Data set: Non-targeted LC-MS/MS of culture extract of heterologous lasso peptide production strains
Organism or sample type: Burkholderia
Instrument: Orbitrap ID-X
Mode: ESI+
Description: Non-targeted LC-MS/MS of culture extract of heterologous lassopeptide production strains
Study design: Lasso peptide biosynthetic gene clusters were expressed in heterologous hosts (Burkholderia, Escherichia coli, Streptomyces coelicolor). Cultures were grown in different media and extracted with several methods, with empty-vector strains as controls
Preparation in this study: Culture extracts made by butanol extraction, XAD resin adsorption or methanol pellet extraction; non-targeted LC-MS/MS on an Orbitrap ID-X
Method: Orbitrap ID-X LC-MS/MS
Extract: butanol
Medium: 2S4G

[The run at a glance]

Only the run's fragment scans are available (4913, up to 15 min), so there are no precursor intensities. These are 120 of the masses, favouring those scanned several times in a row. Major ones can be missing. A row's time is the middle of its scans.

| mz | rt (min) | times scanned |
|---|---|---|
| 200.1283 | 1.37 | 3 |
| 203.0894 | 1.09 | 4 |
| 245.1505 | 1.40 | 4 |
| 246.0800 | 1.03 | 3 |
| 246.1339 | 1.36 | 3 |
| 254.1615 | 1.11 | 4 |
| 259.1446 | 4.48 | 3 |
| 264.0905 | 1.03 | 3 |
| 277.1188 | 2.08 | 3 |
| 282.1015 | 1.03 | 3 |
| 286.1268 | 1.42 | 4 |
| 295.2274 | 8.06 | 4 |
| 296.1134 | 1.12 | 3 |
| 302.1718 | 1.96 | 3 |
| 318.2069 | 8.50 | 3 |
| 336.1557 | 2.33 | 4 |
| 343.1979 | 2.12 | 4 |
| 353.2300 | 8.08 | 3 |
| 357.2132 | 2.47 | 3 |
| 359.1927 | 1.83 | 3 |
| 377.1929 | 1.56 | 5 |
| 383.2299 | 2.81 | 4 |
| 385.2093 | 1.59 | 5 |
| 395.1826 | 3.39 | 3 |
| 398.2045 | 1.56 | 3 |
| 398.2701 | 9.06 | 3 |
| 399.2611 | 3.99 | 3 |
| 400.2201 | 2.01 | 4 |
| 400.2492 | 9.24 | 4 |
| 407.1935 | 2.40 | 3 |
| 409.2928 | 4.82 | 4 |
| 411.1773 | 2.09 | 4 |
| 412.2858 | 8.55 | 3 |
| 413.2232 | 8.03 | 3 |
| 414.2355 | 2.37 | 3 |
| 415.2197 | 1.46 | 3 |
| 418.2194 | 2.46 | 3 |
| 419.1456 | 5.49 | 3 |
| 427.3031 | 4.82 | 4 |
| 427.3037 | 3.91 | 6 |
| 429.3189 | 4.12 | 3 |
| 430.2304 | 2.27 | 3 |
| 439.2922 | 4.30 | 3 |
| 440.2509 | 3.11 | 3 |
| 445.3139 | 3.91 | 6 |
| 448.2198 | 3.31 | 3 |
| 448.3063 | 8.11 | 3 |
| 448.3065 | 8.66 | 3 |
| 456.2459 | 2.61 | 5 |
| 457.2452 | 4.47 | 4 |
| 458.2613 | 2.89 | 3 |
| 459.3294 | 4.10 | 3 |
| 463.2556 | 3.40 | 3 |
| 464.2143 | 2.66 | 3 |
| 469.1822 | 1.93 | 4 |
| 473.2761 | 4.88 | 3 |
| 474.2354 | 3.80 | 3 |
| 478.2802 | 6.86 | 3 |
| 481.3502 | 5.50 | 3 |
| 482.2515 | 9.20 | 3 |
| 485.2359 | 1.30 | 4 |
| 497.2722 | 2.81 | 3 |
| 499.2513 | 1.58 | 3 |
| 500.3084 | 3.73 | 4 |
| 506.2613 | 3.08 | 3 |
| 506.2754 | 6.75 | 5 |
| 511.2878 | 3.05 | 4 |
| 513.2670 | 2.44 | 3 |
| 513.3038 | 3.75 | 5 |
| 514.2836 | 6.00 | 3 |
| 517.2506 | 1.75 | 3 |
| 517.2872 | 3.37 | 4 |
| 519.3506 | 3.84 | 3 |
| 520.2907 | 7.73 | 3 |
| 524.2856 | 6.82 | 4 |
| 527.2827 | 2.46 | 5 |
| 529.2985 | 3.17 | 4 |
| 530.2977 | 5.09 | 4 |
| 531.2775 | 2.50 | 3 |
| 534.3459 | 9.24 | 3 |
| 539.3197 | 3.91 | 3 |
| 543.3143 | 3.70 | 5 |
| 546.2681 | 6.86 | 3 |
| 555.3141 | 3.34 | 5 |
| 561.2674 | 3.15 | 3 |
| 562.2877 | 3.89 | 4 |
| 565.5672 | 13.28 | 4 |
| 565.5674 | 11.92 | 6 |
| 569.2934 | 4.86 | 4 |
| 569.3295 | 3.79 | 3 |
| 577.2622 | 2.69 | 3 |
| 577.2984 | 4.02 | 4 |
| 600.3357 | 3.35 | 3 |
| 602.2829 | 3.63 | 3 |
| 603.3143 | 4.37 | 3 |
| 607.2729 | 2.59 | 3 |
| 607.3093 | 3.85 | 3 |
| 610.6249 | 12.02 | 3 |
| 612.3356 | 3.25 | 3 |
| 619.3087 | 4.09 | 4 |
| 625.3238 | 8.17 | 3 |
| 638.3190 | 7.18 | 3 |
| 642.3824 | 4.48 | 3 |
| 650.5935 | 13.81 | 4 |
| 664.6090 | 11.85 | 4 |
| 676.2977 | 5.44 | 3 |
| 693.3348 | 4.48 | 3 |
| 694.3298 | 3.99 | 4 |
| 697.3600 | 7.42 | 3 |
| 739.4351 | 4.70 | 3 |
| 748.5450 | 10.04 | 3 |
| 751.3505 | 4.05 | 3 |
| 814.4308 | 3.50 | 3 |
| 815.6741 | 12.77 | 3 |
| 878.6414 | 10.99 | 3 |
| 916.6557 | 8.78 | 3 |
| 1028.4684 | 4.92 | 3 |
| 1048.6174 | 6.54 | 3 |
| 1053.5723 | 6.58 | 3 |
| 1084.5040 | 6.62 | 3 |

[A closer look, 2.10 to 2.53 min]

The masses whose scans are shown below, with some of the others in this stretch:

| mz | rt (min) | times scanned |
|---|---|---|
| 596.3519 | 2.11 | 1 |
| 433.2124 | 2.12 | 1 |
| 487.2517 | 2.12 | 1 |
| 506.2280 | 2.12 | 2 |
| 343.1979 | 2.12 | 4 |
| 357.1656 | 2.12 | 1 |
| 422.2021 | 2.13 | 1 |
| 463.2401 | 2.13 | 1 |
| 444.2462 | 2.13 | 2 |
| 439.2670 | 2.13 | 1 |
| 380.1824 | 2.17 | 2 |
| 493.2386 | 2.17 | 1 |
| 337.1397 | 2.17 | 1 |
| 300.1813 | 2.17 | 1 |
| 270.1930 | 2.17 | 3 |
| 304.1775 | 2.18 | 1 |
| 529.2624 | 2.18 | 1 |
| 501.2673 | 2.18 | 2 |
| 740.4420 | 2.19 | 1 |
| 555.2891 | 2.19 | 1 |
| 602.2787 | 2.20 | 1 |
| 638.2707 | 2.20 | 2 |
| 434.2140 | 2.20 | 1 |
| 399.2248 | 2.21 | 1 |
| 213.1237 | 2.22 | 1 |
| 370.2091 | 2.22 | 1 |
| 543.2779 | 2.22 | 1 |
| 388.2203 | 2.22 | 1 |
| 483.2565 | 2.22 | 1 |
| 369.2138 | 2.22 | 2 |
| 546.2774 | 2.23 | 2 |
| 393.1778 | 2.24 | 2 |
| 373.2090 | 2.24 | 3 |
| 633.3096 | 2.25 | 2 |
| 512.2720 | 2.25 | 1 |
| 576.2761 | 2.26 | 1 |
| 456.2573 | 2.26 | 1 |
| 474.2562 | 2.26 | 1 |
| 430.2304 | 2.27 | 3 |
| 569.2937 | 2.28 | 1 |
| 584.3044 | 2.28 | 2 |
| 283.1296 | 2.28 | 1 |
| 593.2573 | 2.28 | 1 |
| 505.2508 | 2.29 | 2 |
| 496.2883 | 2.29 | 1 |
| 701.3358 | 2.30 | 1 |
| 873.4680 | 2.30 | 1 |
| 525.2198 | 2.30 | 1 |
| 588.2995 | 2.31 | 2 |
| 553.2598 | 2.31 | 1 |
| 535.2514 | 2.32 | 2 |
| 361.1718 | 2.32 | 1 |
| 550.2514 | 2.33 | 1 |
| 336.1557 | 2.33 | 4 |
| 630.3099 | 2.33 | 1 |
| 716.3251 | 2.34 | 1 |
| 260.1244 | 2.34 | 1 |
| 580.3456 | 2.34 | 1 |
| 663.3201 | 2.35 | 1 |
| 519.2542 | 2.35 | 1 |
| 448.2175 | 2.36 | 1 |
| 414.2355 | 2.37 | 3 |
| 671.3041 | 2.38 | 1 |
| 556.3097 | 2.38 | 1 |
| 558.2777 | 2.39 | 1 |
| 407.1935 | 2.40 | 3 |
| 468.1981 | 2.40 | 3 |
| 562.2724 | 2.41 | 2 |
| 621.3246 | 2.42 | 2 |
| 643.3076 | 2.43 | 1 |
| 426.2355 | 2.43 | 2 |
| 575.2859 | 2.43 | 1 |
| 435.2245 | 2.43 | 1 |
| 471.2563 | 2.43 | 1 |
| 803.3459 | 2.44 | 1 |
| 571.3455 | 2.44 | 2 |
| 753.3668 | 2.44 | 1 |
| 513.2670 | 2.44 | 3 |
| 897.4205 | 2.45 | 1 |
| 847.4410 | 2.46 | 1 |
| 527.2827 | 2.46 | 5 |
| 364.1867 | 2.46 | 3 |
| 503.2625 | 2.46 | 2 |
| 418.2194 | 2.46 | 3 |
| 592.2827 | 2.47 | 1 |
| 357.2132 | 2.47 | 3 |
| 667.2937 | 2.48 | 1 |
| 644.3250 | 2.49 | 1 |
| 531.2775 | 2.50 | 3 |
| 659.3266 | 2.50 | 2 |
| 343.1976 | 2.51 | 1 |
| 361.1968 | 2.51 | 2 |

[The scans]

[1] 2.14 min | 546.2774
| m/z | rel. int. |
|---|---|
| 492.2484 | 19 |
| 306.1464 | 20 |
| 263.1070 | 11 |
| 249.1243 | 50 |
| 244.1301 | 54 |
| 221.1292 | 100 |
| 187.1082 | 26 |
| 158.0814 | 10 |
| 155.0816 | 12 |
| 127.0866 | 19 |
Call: Tentative composition C24H36N9O6+. This scan alone may not settle the call.
Peak assignments:
  127.0866 C6H11N2O+
  155.0816 C7H11N2O2+
  158.0814 C7H12NO3+
  187.1082 C8H15N2O3+
  221.1292 C12H17N2O2+
  249.1243 C13H17N2O3+
  306.1464 C16H16N7+
  492.2484 C24H30N9O3+ (3 H2O lost)

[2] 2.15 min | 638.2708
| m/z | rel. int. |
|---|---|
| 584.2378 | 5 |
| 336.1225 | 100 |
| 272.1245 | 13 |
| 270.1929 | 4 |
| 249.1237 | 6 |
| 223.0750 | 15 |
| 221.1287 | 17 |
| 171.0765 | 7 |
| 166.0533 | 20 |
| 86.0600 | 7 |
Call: Small ions: 171.0765 C7H11N2O3+, 86.0600 C4H8NO+.

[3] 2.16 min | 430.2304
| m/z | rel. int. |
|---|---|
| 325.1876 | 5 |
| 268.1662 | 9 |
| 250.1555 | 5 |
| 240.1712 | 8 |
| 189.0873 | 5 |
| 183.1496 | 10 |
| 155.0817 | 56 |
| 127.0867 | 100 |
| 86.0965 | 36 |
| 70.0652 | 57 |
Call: Likely formula C18H31N5O7 ([M+H]+, ion C18H32N5O7+). Likely class: Polypeptides.
Ranked candidates for C18H31N5O7 [M+H]+:
  0.20 CC(C)CC(NC(=O)C1CCCN1C(=O)CN)C(=O)NCC(=O)NC(CO)C(=O)O
  0.06 CCC(C)C(NC(=O)C1CCCN1C(=O)CN)C(=O)NCC(=O)NC(CO)C(=O)O
  0.74 something else
Peak assignments:
  70.0652 C4H8N+
  86.0965 C5H12N+
  127.0867 C6H11N2O+
  155.0817 C7H11N2O2+
  183.1496 C10H19N2O+
  189.0873 C7H13N2O4+
  240.1712 C12H22N3O2+ (C6H10N2O5 lost)
  250.1555 C13H20N3O2+ (C5H12N2O5 lost)
  268.1662 C13H22N3O3+ (C5H10N2O4 lost)
  325.1876 C15H25N4O4+ (C3H7NO3 lost)

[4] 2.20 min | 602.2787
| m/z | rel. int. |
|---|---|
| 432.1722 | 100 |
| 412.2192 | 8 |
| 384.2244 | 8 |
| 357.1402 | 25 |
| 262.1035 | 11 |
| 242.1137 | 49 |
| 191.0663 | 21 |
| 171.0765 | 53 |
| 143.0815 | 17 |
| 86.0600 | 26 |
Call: Likely formula C24H39N7O11 ([M+H]+, ion C24H40N7O11+).
Peak assignments:
  86.0600 C4H8NO+
  143.0815 C6H11N2O2+
  171.0765 C7H11N2O3+
  191.0663 C6H11N2O5+
  242.1137 C10H16N3O4+
  262.1035 C9H16N3O6+
  432.1722 C16H26N5O9+ (C8H14N2O2 lost)

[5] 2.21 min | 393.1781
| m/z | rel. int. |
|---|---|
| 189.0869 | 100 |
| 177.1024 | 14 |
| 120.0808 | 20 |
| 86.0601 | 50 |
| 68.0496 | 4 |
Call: Likely formula C18H24N4O6 ([M+H]+, ion C18H25N4O6+). Likely class: Carboxylic acids and derivatives.
Ranked candidates for C18H24N4O6 [M+H]+:
  0.19 NC(Cc1ccccc1)C(=O)NCC(=O)N1CC(O)CC1C(=O)NCC(=O)O (in silico)
  0.03 NCC(=O)NC(Cc1ccccc1)C(=O)N1CC(O)CC1C(=O)NCC(=O)O (in silico)
  0.78 something else
Peak assignments:
  86.0601 C4H8NO+
  120.0808 C8H10N+
  177.1024 C10H13N2O+
  189.0869 C7H13N2O4+

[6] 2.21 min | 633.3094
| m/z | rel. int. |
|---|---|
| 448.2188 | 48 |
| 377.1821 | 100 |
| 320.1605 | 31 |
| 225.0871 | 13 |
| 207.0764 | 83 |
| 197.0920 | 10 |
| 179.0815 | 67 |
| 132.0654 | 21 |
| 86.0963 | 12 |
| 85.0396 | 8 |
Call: Small ions: 132.0654 C5H10NO3+, 86.0963 C5H12N+, 85.0396 C3H5N2O+.

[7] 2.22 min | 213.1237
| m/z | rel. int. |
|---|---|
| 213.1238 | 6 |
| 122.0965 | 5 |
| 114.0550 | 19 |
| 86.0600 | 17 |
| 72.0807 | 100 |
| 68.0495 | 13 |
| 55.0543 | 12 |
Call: Composition C10H17N2O3+; not identified further. Possibly formed in the source.
Peak assignments:
  55.0543 C4H7+ (C6H10N2O3 lost)
  68.0495 C4H6N+ (C6H11NO3 lost)
  72.0807 C4H10N+ (C6H7NO3 lost)
  86.0600 C4H8NO+ (C6H9NO2 lost)
  114.0550 C5H8NO2+ (C5H9NO lost)
  122.0965 C8H12N+ (C2H5NO3 lost)
  213.1238 precursor

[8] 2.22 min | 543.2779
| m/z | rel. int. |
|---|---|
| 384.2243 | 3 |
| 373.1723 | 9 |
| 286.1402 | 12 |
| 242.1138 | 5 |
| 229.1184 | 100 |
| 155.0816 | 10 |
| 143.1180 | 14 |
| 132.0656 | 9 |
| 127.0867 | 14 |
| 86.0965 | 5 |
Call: Tentative composition C23H39N6O9+. This ion alone may not settle the call.
Peak assignments:
  86.0965 C5H12N+
  127.0867 C6H11N2O+
  132.0656 C5H10NO3+
  143.1180 C7H15N2O+
  155.0816 C7H11N2O2+
  229.1184 C10H17N2O4+
  242.1138 C10H16N3O4+
  286.1402 C12H20N3O5+
  373.1723 C15H25N4O7+ (C8H14N2O2 lost)

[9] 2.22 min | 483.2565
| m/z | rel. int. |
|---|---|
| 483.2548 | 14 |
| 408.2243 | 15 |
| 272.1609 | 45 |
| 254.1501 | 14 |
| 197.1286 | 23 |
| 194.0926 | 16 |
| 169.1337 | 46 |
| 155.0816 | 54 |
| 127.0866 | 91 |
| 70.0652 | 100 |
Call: Likely formula C21H34N6O7 ([M+H]+, ion C21H35N6O7+). Likely class: Polypeptides.
Ranked candidates for C21H34N6O7 [M+H]+:
  0.18 CC(C)C(NC(=O)C1CCCN1C(=O)CNC(=O)C1CCCN1C(=O)CN)C(=O)NCC(=O)O (in silico)
  0.82 something else
Peak assignments:
  70.0652 C4H8N+
  127.0866 C6H11N2O+
  155.0816 C7H11N2O2+
  169.1337 C9H17N2O+
  194.0926 C9H12N3O2+
  197.1286 C10H17N2O2+
  254.1501 C12H20N3O3+
  272.1609 C12H22N3O4+
  408.2243 C19H30N5O5+ (C2H5NO2 lost)
  483.2548 precursor

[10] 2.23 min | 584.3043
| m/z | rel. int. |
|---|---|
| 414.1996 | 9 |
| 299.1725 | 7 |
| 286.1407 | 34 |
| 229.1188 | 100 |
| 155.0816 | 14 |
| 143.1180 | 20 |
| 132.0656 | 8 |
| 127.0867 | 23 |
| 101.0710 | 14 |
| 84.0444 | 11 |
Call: Likely formula C25H41N7O9 ([M+H]+, ion C25H42N7O9+).
Peak assignments:
  84.0444 C4H6NO+
  101.0710 C4H9N2O+
  127.0867 C6H11N2O+
  132.0656 C5H10NO3+
  143.1180 C7H15N2O+
  155.0816 C7H11N2O2+
  299.1725 C13H23N4O4+

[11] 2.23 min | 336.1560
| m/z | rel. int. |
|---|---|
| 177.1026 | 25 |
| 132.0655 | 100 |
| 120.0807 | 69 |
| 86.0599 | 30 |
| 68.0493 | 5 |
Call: Likely formula C16H21N3O5 ([M+H]+, ion C16H22N3O5+). Likely class: Carboxylic acids and derivatives.
Ranked candidates for C16H21N3O5 [M+H]+:
  0.13 NCC(=O)NC(Cc1ccccc1)C(=O)N1CC(O)CC1C(=O)O (in silico)
  0.08 NC(Cc1ccccc1)C(=O)NCC(=O)N1CC(O)CC1C(=O)O (in silico)
  0.79 something else
Peak assignments:
  68.0493 C4H6N+
  86.0599 C4H8NO+
  120.0807 C8H10N+
  132.0655 C5H10NO3+
  177.1026 C10H13N2O+ (C6H9NO4 lost)

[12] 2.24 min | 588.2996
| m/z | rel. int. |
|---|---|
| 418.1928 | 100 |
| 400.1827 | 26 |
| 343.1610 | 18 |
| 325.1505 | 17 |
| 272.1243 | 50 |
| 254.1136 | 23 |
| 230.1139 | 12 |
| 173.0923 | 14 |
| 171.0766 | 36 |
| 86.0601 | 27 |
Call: Likely formula C24H41N7O10 ([M+H]+, ion C24H42N7O10+). Likely class: Polypeptides.
Peak assignments:
  86.0601 C4H8NO+
  171.0766 C7H11N2O3+
  173.0923 C7H13N2O3+
  230.1139 C9H16N3O4+
  254.1136 C11H16N3O4+
  272.1243 C11H18N3O5+
  400.1827 C16H26N5O7+ (C8H16N2O3 lost)
  418.1928 C16H28N5O8+ (C8H14N2O2 lost)

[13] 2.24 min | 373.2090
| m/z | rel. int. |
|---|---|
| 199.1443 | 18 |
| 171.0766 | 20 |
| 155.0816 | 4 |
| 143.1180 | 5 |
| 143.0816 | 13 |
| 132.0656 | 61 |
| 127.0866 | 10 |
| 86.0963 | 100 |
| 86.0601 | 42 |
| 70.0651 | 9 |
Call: Likely formula C16H28N4O6 ([M+H]+, ion C16H29N4O6+).
Ranked candidates for C16H28N4O6 [M+H]+:
  0.18 CC(C)CC(NC(=O)CNC(=O)C(C)N)C(=O)N1CC(O)CC1C(=O)O (in silico)
  0.82 something else
Peak assignments:
  70.0651 C4H8N+
  86.0601 C4H8NO+
  86.0963 C5H12N+
  127.0866 C6H11N2O+
  132.0656 C5H10NO3+
  143.0816 C6H11N2O2+
  143.1180 C7H15N2O+
  155.0816 C7H11N2O2+
  171.0766 C7H11N2O3+
  199.1443 C10H19N2O2+ (C6H10N2O4 lost)

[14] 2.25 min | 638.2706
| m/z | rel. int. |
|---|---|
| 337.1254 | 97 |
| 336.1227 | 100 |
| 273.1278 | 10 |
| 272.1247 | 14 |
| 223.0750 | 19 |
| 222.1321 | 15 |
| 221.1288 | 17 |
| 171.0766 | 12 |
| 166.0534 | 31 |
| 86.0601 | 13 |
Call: Small ions: 171.0766 C7H11N2O3+, 86.0601 C4H8NO+.

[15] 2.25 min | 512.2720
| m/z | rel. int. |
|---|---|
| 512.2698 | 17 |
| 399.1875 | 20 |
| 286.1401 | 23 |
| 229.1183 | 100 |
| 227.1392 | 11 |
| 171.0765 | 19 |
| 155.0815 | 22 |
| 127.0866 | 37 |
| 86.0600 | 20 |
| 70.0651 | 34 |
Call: Likely formula C23H37N5O8 ([M+H]+, ion C23H38N5O8+).
Peak assignments:
  70.0651 C4H8N+
  86.0600 C4H8NO+
  127.0866 C6H11N2O+
  155.0815 C7H11N2O2+
  171.0765 C7H11N2O3+
  227.1392 C11H19N2O3+
  229.1183 C10H17N2O4+
  286.1401 C12H20N3O5+
  399.1875 C17H27N4O7+ (C6H11NO lost)
  512.2698 precursor

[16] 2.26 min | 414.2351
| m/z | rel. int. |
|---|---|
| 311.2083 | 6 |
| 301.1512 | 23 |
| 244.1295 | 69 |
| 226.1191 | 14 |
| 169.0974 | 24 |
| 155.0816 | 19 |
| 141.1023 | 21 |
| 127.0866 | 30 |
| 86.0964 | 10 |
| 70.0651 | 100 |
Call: Likely formula C18H31N5O6 ([M+H]+, ion C18H32N5O6+).
Ranked candidates for C18H31N5O6 [M+H]+:
  0.22 CCC(C)C(N)C(=O)NCC(=O)N1CCCC1C(=O)NC(C)C(=O)NCC(=O)O (in silico)
  0.78 something else
Peak assignments:
  70.0651 C4H8N+
  86.0964 C5H12N+
  127.0866 C6H11N2O+
  141.1023 C7H13N2O+
  155.0816 C7H11N2O2+
  169.0974 C8H13N2O2+
  226.1191 C10H16N3O3+ (C8H16N2O3 lost)
  244.1295 C10H18N3O4+ (C8H14N2O2 lost)
  301.1512 C12H21N4O5+ (C6H11NO lost)
  311.2083 C15H27N4O3+ (C3H5NO3 lost)

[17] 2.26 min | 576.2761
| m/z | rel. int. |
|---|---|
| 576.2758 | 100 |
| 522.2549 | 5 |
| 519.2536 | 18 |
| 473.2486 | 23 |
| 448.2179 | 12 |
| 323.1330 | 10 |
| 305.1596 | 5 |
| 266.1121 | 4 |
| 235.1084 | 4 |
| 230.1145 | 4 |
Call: Likely formula C24H39N7O8 ([M+Na]+, ion C24H39N7NaO8+). Likely class: Polypeptides.
Peak assignments:
  235.1084 C12H15N2O3+
  323.1330 C12H20N4NaO5+
  473.2486 C21H34N6NaO5+ (C3H5NO3 lost)
  519.2536 C22H36N6NaO7+ (C2H3NO lost)
  576.2758 precursor

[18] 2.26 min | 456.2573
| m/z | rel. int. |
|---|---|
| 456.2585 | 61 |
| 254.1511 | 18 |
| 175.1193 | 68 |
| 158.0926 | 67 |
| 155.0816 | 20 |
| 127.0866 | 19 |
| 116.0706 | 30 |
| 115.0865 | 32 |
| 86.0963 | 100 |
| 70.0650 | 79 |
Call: Likely formula C19H33N7O6 ([M+H]+, ion C19H34N7O6+).
Peak assignments:
  70.0650 C4H8N+
  86.0963 C5H12N+
  115.0865 C5H11N2O+
  116.0706 C5H10NO2+
  127.0866 C6H11N2O+
  155.0816 C7H11N2O2+
  158.0926 C6H12N3O2+
  175.1193 C6H15N4O2+
  456.2585 precursor

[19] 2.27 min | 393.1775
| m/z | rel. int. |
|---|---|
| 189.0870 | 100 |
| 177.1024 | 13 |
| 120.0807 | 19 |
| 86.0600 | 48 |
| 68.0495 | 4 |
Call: Likely formula C18H24N4O6 ([M+H]+, ion C18H25N4O6+). Likely class: Carboxylic acids and derivatives.
Ranked candidates for C18H24N4O6 [M+H]+:
  0.19 NC(Cc1ccccc1)C(=O)NCC(=O)N1CC(O)CC1C(=O)NCC(=O)O (in silico)
  0.03 NCC(=O)NC(Cc1ccccc1)C(=O)N1CC(O)CC1C(=O)NCC(=O)O (in silico)
  0.78 something else
Peak assignments:
  86.0600 C4H8NO+
  120.0807 C8H10N+
  177.1024 C10H13N2O+
  189.0870 C7H13N2O4+

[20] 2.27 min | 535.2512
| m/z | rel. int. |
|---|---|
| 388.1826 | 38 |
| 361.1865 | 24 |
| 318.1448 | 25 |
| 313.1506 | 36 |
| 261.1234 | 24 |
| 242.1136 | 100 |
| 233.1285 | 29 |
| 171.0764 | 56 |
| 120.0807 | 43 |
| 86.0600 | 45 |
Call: Likely formula C24H34N6O8 ([M+H]+, ion C24H35N6O8+). Likely class: Polypeptides.
Ranked candidates for C24H34N6O8 [M+H]+:
  0.21 CC(NC(=O)CNC(=O)C1CC(O)CN1C(=O)C(N)Cc1ccccc1)C(=O)NC(C)C(=O)NCC(=O)O (in silico)
  0.79 something else
Peak assignments:
  86.0600 C4H8NO+
  120.0807 C8H10N+
  171.0764 C7H11N2O3+
  233.1285 C13H17N2O2+
  242.1136 C10H16N3O4+
  261.1234 C14H17N2O3+
  313.1506 C13H21N4O5+
  318.1448 C16H20N3O4+
  388.1826 C15H26N5O7+ (C9H9NO lost)

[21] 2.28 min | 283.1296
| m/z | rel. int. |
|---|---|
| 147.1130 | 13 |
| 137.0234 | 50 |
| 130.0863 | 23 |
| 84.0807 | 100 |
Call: Likely formula C13H18N2O5 ([M+H]+, ion C13H19N2O5+).
Ranked candidates for C13H18N2O5 [M+H]+:
  0.10 6-amino-2-[(2,3-dihydroxybenzoyl)amino]hexanoic acid, NCCCCC(NC(=O)c1cccc(O)c1O)C(=O)O
  0.10 2-amino-6-[(2,3-dihydroxybenzoyl)amino]hexanoic acid, NC(CCCCNC(=O)c1cccc(O)c1O)C(=O)O
  0.80 something else
Peak assignments:
  84.0807 C5H10N+ (C8H9NO5 lost)
  130.0863 C6H12NO2+ (C7H7NO3 lost)
  137.0234 C7H5O3+ (C6H14N2O2 lost)
  147.1130 C6H15N2O2+ (C7H4O3 lost)

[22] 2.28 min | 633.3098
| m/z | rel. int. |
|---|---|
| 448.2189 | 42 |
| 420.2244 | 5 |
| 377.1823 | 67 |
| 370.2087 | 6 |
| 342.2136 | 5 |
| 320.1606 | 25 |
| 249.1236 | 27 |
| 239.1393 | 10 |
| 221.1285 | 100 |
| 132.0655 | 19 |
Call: Small ions: 132.0655 C5H10NO3+.

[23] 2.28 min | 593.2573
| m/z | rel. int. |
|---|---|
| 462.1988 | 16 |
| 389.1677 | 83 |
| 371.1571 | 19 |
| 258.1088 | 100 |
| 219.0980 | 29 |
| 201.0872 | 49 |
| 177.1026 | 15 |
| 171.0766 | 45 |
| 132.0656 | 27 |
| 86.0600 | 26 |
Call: Likely formula C26H36N6O10 ([M+H]+, ion C26H37N6O10+).
Ranked candidates for C26H36N6O10 [M+H]+:
  0.21 NCC(=O)NC(Cc1ccccc1)C(=O)N1CC(O)CC1C(=O)NCC(=O)NC(CO)C(=O)N1CC(O)CC1C(=O)O (in silico)
  0.79 something else
Peak assignments:
  86.0600 C4H8NO+
  132.0656 C5H10NO3+
  171.0766 C7H11N2O3+
  177.1026 C10H13N2O+
  201.0872 C8H13N2O4+
  258.1088 C10H16N3O5+
  371.1571 C15H23N4O7+
  389.1677 C15H25N4O8+
  462.1988 C21H28N5O7+ (C5H9NO3 lost)

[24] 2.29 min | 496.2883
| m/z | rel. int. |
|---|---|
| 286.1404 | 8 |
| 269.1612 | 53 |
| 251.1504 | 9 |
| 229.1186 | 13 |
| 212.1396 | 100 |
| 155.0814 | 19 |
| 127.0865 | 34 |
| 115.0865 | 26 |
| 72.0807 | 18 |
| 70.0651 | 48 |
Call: Likely formula C22H37N7O6 ([M+H]+, ion C22H38N7O6+).
Peak assignments:
  70.0651 C4H8N+
  72.0807 C4H10N+
  115.0865 C5H11N2O+
  127.0865 C6H11N2O+
  155.0814 C7H11N2O2+
  212.1396 C10H18N3O2+
  229.1186 C10H17N2O4+
  251.1504 C12H19N4O2+
  269.1612 C12H21N4O3+
  286.1404 C12H20N3O5+

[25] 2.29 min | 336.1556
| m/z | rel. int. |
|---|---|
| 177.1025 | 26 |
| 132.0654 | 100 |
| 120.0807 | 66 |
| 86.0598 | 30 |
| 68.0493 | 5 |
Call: Likely formula C16H21N3O5 ([M+H]+, ion C16H22N3O5+). Likely class: Carboxylic acids and derivatives.
Ranked candidates for C16H21N3O5 [M+H]+:
  0.21 NC(Cc1ccccc1)C(=O)NCC(=O)N1CC(O)CC1C(=O)O (in silico)
  0.79 something else
Peak assignments:
  68.0493 C4H6N+
  86.0598 C4H8NO+
  120.0807 C8H10N+
  132.0654 C5H10NO3+
  177.1025 C10H13N2O+ (C6H9NO4 lost)

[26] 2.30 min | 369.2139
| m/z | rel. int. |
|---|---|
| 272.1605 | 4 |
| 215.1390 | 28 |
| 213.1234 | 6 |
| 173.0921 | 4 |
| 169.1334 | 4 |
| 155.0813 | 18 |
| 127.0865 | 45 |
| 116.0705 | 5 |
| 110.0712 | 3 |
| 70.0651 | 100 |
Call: Likely formula C17H28N4O5 ([M+H]+, ion C17H29N4O5+). Likely class: Polypeptides.
Ranked candidates for C17H28N4O5 [M+H]+:
  0.22 CC(C)C(NC(=O)C1CCCN1C(=O)C1CCCN1C(=O)CN)C(=O)O (in silico)
  0.78 something else
Peak assignments:
  70.0651 C4H8N+
  116.0705 C5H10NO2+
  127.0865 C6H11N2O+
  155.0813 C7H11N2O2+
  169.1334 C9H17N2O+
  213.1234 C10H17N2O3+ (C7H12N2O2 lost)
  215.1390 C10H19N2O3+ (C7H10N2O2 lost)
  272.1605 C12H22N3O4+ (C5H7NO lost)

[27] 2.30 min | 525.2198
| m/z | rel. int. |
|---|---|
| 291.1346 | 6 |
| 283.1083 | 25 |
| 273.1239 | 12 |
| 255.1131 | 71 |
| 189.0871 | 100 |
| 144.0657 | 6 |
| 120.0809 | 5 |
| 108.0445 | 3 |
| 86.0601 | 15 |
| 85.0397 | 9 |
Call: Tentative composition C23H33N4O10+. This ion alone may not settle the call.
Peak assignments:
  85.0397 C3H5N2O+
  86.0601 C4H8NO+
  120.0809 C8H10N+
  144.0657 C6H10NO3+
  189.0871 C7H13N2O4+
  255.1131 C15H15N2O2+
  273.1239 C15H17N2O3+
  283.1083 C16H15N2O3+
  291.1346 C15H19N2O4+

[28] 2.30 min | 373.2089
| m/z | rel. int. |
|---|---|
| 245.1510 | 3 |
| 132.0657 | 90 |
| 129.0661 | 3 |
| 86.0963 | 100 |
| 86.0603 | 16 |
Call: Likely formula C16H28N4O6 ([M+H]+, ion C16H29N4O6+). Likely class: Polypeptides.
Ranked candidates for C16H28N4O6 [M+H]+:
  0.18 CC(C)CC(NC(=O)CNC(=O)C(C)N)C(=O)N1CC(O)CC1C(=O)O (in silico)
  0.82 something else
Peak assignments:
  86.0603 C4H8NO+
  86.0963 C5H12N+
  132.0657 C5H10NO3+

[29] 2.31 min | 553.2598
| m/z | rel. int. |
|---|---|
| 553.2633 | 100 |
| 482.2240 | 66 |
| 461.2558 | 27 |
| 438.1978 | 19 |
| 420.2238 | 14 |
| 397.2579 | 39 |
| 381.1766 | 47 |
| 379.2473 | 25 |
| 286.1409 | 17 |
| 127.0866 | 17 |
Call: Tentative composition C24H37N6O9+. This ion alone may not settle the call.
Peak assignments:
  127.0866 C6H11N2O+
  381.1766 C17H25N4O6+ (C7H12N2O3 lost)
  438.1978 C19H28N5O7+ (C5H9NO2 lost)
  482.2240 C21H32N5O8+ (C3H5NO lost)
  553.2633 precursor

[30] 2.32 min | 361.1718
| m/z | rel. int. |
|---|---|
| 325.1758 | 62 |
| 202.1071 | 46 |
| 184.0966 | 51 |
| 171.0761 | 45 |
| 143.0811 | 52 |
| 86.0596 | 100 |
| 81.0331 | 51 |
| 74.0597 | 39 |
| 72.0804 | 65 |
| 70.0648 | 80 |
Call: Likely formula C14H24N4O7 ([M+H]+, ion C14H25N4O7+). Likely class: Polypeptides.
Ranked candidates for C14H24N4O7 [M+H]+:
  0.18 CC(NC(=O)C(NC(=O)CNC(=O)C1CC(O)CN1)C(C)O)C(=O)O (in silico)
  0.82 something else
Peak assignments:
  70.0648 C4H8N+
  72.0804 C4H10N+
  74.0597 C3H8NO+
  81.0331 C5H5O+
  86.0596 C4H8NO+
  143.0811 C6H11N2O2+
  171.0761 C7H11N2O3+ (C7H14N2O4 lost)
  184.0966 C9H14NO3+ (C5H11N3O4 lost)
  202.1071 C9H16NO4+ (C5H9N3O3 lost)

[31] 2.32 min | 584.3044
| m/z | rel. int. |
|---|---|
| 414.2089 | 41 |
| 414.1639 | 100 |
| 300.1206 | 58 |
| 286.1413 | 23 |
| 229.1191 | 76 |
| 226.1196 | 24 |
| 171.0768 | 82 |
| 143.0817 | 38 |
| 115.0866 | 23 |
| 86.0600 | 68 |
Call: Likely formula C25H41N7O9 ([M+H]+, ion C25H42N7O9+). This scan alone may not settle the call.
Peak assignments:
  86.0600 C4H8NO+
  115.0866 C5H11N2O+
  143.0817 C6H11N2O2+
  171.0768 C7H11N2O3+
  226.1196 C10H16N3O3+
  286.1413 C13H16N7O+
  300.1206 C13H14N7O2+
  414.1639 C18H26N2O9+•
  414.2089 C16H28N7O6+ (C9H14O3 lost)

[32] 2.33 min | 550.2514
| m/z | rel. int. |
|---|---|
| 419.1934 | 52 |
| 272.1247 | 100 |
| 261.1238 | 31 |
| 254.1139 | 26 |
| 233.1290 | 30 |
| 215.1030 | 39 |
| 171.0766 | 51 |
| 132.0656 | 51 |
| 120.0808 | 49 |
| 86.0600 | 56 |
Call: Likely formula C25H35N5O9 ([M+H]+, ion C25H36N5O9+).
Peak assignments:
  86.0600 C4H8NO+
  120.0808 C8H10N+
  132.0656 C5H10NO3+
  171.0766 C7H11N2O3+
  215.1030 C9H15N2O4+
  233.1290 C13H17N2O2+
  254.1139 C11H16N3O4+
  261.1238 C14H17N2O3+
  272.1247 C11H18N3O5+
  419.1934 C20H27N4O6+ (C5H9NO3 lost)

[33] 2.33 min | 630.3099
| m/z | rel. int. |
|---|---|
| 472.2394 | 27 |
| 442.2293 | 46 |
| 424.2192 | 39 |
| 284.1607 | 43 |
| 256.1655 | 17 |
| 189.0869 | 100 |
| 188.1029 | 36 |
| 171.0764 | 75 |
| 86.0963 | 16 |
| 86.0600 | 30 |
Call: Likely formula C26H43N7O11 ([M+H]+, ion C26H44N7O11+).
Peak assignments:
  86.0600 C4H8NO+
  86.0963 C5H12N+
  171.0764 C7H11N2O3+
  188.1029 C7H14N3O3+
  189.0869 C7H13N2O4+
  256.1655 C12H22N3O3+
  284.1607 C13H22N3O4+
  472.2394 C20H34N5O8+ (C6H10N2O3 lost)

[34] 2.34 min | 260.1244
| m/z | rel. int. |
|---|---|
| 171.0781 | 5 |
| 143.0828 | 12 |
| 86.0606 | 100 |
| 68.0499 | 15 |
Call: Likely formula C10H17N3O5 ([M+H]+, ion C10H18N3O5+). Likely class: Carboxylic acids and derivatives.
Ranked candidates for C10H17N3O5 [M+H]+:
  0.22 CC(NC(=O)CNC(=O)C1CC(O)CN1)C(=O)O (in silico)
  0.78 something else
Peak assignments:
  68.0499 C4H6N+ (C6H12N2O5 lost)
  86.0606 C4H8NO+ (C6H10N2O4 lost)

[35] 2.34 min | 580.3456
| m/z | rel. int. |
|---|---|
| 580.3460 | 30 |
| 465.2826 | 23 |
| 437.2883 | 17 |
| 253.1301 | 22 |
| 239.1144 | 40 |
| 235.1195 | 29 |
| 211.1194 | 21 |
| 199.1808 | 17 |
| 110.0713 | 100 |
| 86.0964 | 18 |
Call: Likely formula C27H45N7O7 ([M+H]+, ion C27H46N7O7+). Likely class: Polypeptides.
Peak assignments:
  86.0964 C5H12N+
  110.0713 C5H8N3+
  199.1808 C11H23N2O+
  211.1194 C9H15N4O2+
  235.1195 C11H15N4O2+
  239.1144 C10H15N4O3+
  253.1301 C11H17N4O3+
  465.2826 C22H37N6O5+ (C5H9NO2 lost)
  580.3460 precursor

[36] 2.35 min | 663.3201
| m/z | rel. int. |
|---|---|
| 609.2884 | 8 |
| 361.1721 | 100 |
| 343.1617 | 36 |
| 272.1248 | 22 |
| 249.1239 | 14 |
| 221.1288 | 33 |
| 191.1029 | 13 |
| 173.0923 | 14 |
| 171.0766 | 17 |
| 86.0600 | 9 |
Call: Small ions: 173.0923 C7H13N2O3+, 171.0766 C7H11N2O3+, 86.0600 C4H8NO+. Candidate ion formulas, none certain: C27H47N6O13+, score 0.31.

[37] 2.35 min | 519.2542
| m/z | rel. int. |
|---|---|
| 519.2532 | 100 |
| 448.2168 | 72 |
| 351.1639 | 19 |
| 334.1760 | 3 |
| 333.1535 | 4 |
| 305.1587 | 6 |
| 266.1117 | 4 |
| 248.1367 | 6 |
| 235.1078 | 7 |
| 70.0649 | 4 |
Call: Likely formula C22H36N6O7 ([M+Na]+, ion C22H36N6NaO7+). Likely class: Polypeptides.
Ranked candidates for C22H36N6O7 [M+Na]+:
  0.38 CC(NC(=O)C1CCCN1C(=O)CNC(=O)C(NC(=O)C1CCCN1C(=O)CN)C(C)C)C(=O)O
  0.62 something else
Peak assignments:
  70.0649 C4H8N+
  235.1078 C12H15N2O3+
  248.1367 C11H19N3NaO2+
  266.1117 C10H17N3NaO4+
  333.1535 C14H22N4NaO4+ (C8H14N2O3 lost)
  334.1760 C17H24N3O4+ (C5H12N3NaO3 lost)
  448.2168 C19H31N5NaO6+ (C3H5NO lost)
  519.2532 precursor

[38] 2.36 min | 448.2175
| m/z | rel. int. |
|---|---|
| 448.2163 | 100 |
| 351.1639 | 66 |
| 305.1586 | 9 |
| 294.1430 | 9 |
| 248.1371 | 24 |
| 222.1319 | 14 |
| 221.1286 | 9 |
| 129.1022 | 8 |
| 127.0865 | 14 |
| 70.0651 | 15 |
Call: Likely formula C19H31N5O6 ([M+Na]+, ion C19H31N5NaO6+). Likely class: Polypeptides.
Ranked candidates for C19H31N5O6 [M+Na]+:
  0.49 CC(C)C(NC(=O)C1CCCN1C(=O)CN)C(=O)NCC(=O)N1CCCC1C(=O)O
  0.51 something else
Peak assignments:
  70.0651 C4H8N+
  127.0865 C6H11N2O+
  129.1022 C6H13N2O+
  221.1286 C12H17N2O2+
  222.1319 C8H17N5NaO+
  248.1371 C11H19N3NaO2+
  294.1430 C12H21N3NaO4+ (C7H10N2O2 lost)
  305.1586 C13H22N4NaO3+ (C6H9NO3 lost)
  351.1639 C14H24N4NaO5+ (C5H7NO lost)
  448.2163 precursor

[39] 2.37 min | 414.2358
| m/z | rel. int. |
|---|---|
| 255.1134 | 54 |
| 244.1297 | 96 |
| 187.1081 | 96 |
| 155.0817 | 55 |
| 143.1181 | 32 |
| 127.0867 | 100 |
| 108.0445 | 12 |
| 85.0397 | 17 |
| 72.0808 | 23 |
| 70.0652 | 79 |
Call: [M+H]+ of C18H31N5O6; a weak lead is CC(N)C(=O)NC(C(=O)NCC(=O)N1CCCC1C(=O)NC(C)C(=O)O)C(C)C or something close to it.
Ranked candidates for C18H31N5O6 [M+H]+:
  0.39 CC(N)C(=O)NC(C(=O)NCC(=O)N1CCCC1C(=O)NC(C)C(=O)O)C(C)C
  0.03 CC(NC(=O)C1CCCN1C(=O)CNC(=O)C(C)NC(=O)C(N)C(C)C)C(=O)O (in silico)
  0.58 something else
Peak assignments:
  70.0652 C4H8N+
  72.0808 C4H10N+
  85.0397 C3H5N2O+
  108.0445 C6H6NO+
  127.0867 C6H11N2O+
  143.1181 C7H15N2O+
  155.0817 C7H11N2O2+
  187.1081 C8H15N2O3+
  244.1297 C10H18N3O4+ (C8H14N2O2 lost)
  255.1134 C15H15N2O2+

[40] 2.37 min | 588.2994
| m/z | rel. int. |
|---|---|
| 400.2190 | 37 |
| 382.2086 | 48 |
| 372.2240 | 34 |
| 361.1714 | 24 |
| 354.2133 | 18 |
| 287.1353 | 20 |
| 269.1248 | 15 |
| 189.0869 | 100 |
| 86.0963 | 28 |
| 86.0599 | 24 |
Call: Likely formula C24H41N7O10 ([M+H]+, ion C24H42N7O10+).
Peak assignments:
  86.0599 C4H8NO+
  86.0963 C5H12N+
  189.0869 C7H13N2O4+
  269.1248 C11H17N4O4+
  287.1353 C11H19N4O5+
  361.1714 C14H25N4O7+

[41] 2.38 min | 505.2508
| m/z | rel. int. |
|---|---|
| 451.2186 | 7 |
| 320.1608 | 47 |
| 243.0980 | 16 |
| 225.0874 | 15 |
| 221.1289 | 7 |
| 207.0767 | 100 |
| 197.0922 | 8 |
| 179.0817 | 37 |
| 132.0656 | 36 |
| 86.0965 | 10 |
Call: Small ions: 132.0656 C5H10NO3+, 86.0965 C5H12N+.

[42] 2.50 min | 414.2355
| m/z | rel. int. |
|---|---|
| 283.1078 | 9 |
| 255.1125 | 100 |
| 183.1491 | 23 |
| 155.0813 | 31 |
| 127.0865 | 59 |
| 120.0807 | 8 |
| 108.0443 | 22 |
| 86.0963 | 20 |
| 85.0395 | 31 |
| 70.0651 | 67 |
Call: Likely formula C18H31N5O6 ([M+H]+, ion C18H32N5O6+). Likely class: Polypeptides. This scan alone may not settle the call.
Ranked candidates for C18H31N5O6 [M+H]+:
  0.32 CC(N)C(=O)NC(C(=O)NCC(=O)N1CCCC1C(=O)NC(C)C(=O)O)C(C)C
  0.03 CC(NC(=O)C1CCCN1C(=O)CNC(=O)C(C)NC(=O)C(N)C(C)C)C(=O)O (in silico)
  0.65 something else
Peak assignments:
  70.0651 C4H8N+
  85.0395 C3H5N2O+
  86.0963 C5H12N+
  108.0443 C6H6NO+
  120.0807 C8H10N+
  127.0865 C6H11N2O+
  155.0813 C7H11N2O2+
  183.1491 C10H19N2O+
  255.1125 C15H15N2O2+

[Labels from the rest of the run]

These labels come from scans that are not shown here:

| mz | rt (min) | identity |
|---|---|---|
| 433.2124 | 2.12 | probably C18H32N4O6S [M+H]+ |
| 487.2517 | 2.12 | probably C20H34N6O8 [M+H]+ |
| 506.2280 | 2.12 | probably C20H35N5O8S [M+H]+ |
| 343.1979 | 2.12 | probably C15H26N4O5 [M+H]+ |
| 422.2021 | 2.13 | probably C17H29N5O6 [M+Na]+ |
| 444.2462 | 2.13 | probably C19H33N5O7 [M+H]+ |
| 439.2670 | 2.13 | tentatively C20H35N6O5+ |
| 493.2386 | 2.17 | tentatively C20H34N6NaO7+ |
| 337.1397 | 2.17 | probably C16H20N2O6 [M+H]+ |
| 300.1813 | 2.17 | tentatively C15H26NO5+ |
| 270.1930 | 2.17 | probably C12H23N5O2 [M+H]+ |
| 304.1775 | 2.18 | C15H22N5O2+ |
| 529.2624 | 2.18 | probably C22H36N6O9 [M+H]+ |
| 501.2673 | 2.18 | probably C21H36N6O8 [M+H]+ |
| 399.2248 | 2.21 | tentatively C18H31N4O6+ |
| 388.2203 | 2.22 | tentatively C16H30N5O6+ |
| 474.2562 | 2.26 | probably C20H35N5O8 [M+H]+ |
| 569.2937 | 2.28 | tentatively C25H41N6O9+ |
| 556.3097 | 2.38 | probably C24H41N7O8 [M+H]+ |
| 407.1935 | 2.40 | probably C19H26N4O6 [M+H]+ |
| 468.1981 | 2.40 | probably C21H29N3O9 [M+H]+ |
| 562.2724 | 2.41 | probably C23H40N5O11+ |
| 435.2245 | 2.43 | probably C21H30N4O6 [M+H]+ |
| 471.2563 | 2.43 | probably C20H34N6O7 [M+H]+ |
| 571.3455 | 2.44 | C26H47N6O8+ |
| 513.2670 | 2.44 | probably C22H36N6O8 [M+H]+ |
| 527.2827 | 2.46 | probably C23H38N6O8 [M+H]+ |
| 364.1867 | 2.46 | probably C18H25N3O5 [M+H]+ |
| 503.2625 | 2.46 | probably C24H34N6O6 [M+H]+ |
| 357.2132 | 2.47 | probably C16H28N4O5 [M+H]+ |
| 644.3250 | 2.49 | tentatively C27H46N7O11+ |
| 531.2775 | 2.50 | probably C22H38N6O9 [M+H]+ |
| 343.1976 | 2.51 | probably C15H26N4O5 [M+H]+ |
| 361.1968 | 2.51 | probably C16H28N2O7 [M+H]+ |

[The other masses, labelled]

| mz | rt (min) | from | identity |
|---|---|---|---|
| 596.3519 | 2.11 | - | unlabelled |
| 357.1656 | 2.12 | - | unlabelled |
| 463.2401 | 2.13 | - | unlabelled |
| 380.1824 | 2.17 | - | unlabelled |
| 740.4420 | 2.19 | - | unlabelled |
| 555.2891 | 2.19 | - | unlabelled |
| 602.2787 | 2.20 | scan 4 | probably C24H39N7O11 [M+H]+ |
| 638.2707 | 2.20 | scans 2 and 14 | unlabelled |
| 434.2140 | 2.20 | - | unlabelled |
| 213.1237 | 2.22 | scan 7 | C10H17N2O3+ |
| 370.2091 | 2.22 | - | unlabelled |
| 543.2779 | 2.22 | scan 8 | tentatively C23H39N6O9+ |
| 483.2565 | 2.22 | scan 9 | probably C21H34N6O7 [M+H]+ |
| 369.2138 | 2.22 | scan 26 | probably C17H28N4O5 [M+H]+ |
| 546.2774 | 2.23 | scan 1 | tentatively C24H36N9O6+ |
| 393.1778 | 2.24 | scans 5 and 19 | probably C18H24N4O6 [M+H]+ |
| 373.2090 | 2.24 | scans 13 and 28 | probably C16H28N4O6 [M+H]+ |
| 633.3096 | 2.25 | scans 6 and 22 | unlabelled |
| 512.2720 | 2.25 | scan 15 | probably C23H37N5O8 [M+H]+ |
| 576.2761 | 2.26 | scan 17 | probably C24H39N7O8 [M+Na]+ |
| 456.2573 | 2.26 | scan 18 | probably C19H33N7O6 [M+H]+ |
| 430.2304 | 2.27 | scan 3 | probably C18H31N5O7 [M+H]+ |
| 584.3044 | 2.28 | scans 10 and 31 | probably C25H41N7O9 [M+H]+ |
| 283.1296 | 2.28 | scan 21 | probably C13H18N2O5 [M+H]+ |
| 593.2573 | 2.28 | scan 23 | probably C26H36N6O10 [M+H]+ |
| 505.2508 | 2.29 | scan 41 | unlabelled |
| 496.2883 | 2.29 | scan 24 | probably C22H37N7O6 [M+H]+ |
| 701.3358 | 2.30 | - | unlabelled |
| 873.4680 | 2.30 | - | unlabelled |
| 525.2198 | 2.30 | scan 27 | tentatively C23H33N4O10+ |
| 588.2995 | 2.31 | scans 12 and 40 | probably C24H41N7O10 [M+H]+ |
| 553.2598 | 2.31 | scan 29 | tentatively C24H37N6O9+ |
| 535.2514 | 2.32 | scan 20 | probably C24H34N6O8 [M+H]+ |
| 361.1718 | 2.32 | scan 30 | probably C14H24N4O7 [M+H]+ |
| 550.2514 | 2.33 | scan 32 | probably C25H35N5O9 [M+H]+ |
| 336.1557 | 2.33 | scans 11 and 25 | probably C16H21N3O5 [M+H]+ |
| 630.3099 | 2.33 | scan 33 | probably C26H43N7O11 [M+H]+ |
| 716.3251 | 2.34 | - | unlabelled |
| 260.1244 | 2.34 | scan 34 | probably C10H17N3O5 [M+H]+ |
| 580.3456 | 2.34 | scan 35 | probably C27H45N7O7 [M+H]+ |
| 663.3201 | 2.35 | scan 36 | unlabelled |
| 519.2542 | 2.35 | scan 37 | probably C22H36N6O7 [M+Na]+ |
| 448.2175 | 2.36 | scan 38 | probably C19H31N5O6 [M+Na]+ |
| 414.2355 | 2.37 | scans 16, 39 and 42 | tentatively CC(N)C(=O)NC(C(=O)NCC(=O)N1CCCC1C(=O)NC(C)C(=O)O)C(C)C or an isomer, C18H31N5O6 [M+H]+ |
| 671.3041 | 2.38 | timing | probably [2M+H]+ of the molecule that gives 336.1557 (C16H21N3O5) |
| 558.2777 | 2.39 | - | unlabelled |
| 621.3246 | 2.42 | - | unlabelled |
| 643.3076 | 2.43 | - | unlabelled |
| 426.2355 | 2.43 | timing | probably [M+H]+ of the molecule that gives 448.2175 (C19H31N5O6) |
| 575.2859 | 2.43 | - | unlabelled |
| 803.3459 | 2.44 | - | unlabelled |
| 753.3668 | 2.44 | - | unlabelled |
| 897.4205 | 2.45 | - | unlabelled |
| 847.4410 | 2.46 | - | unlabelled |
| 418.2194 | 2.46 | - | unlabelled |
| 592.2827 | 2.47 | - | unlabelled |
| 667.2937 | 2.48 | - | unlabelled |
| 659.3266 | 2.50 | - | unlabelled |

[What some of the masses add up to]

- At 2.33 min, 2 masses probably come from one molecule, C16H21N3O5: 336.1557 [M+H]+ and 671.3041 [2M+H]+.
- At 2.36 min, 2 masses probably come from one molecule, C19H31N5O6: 448.2175 [M+Na]+ and 426.2355 [M+H]+.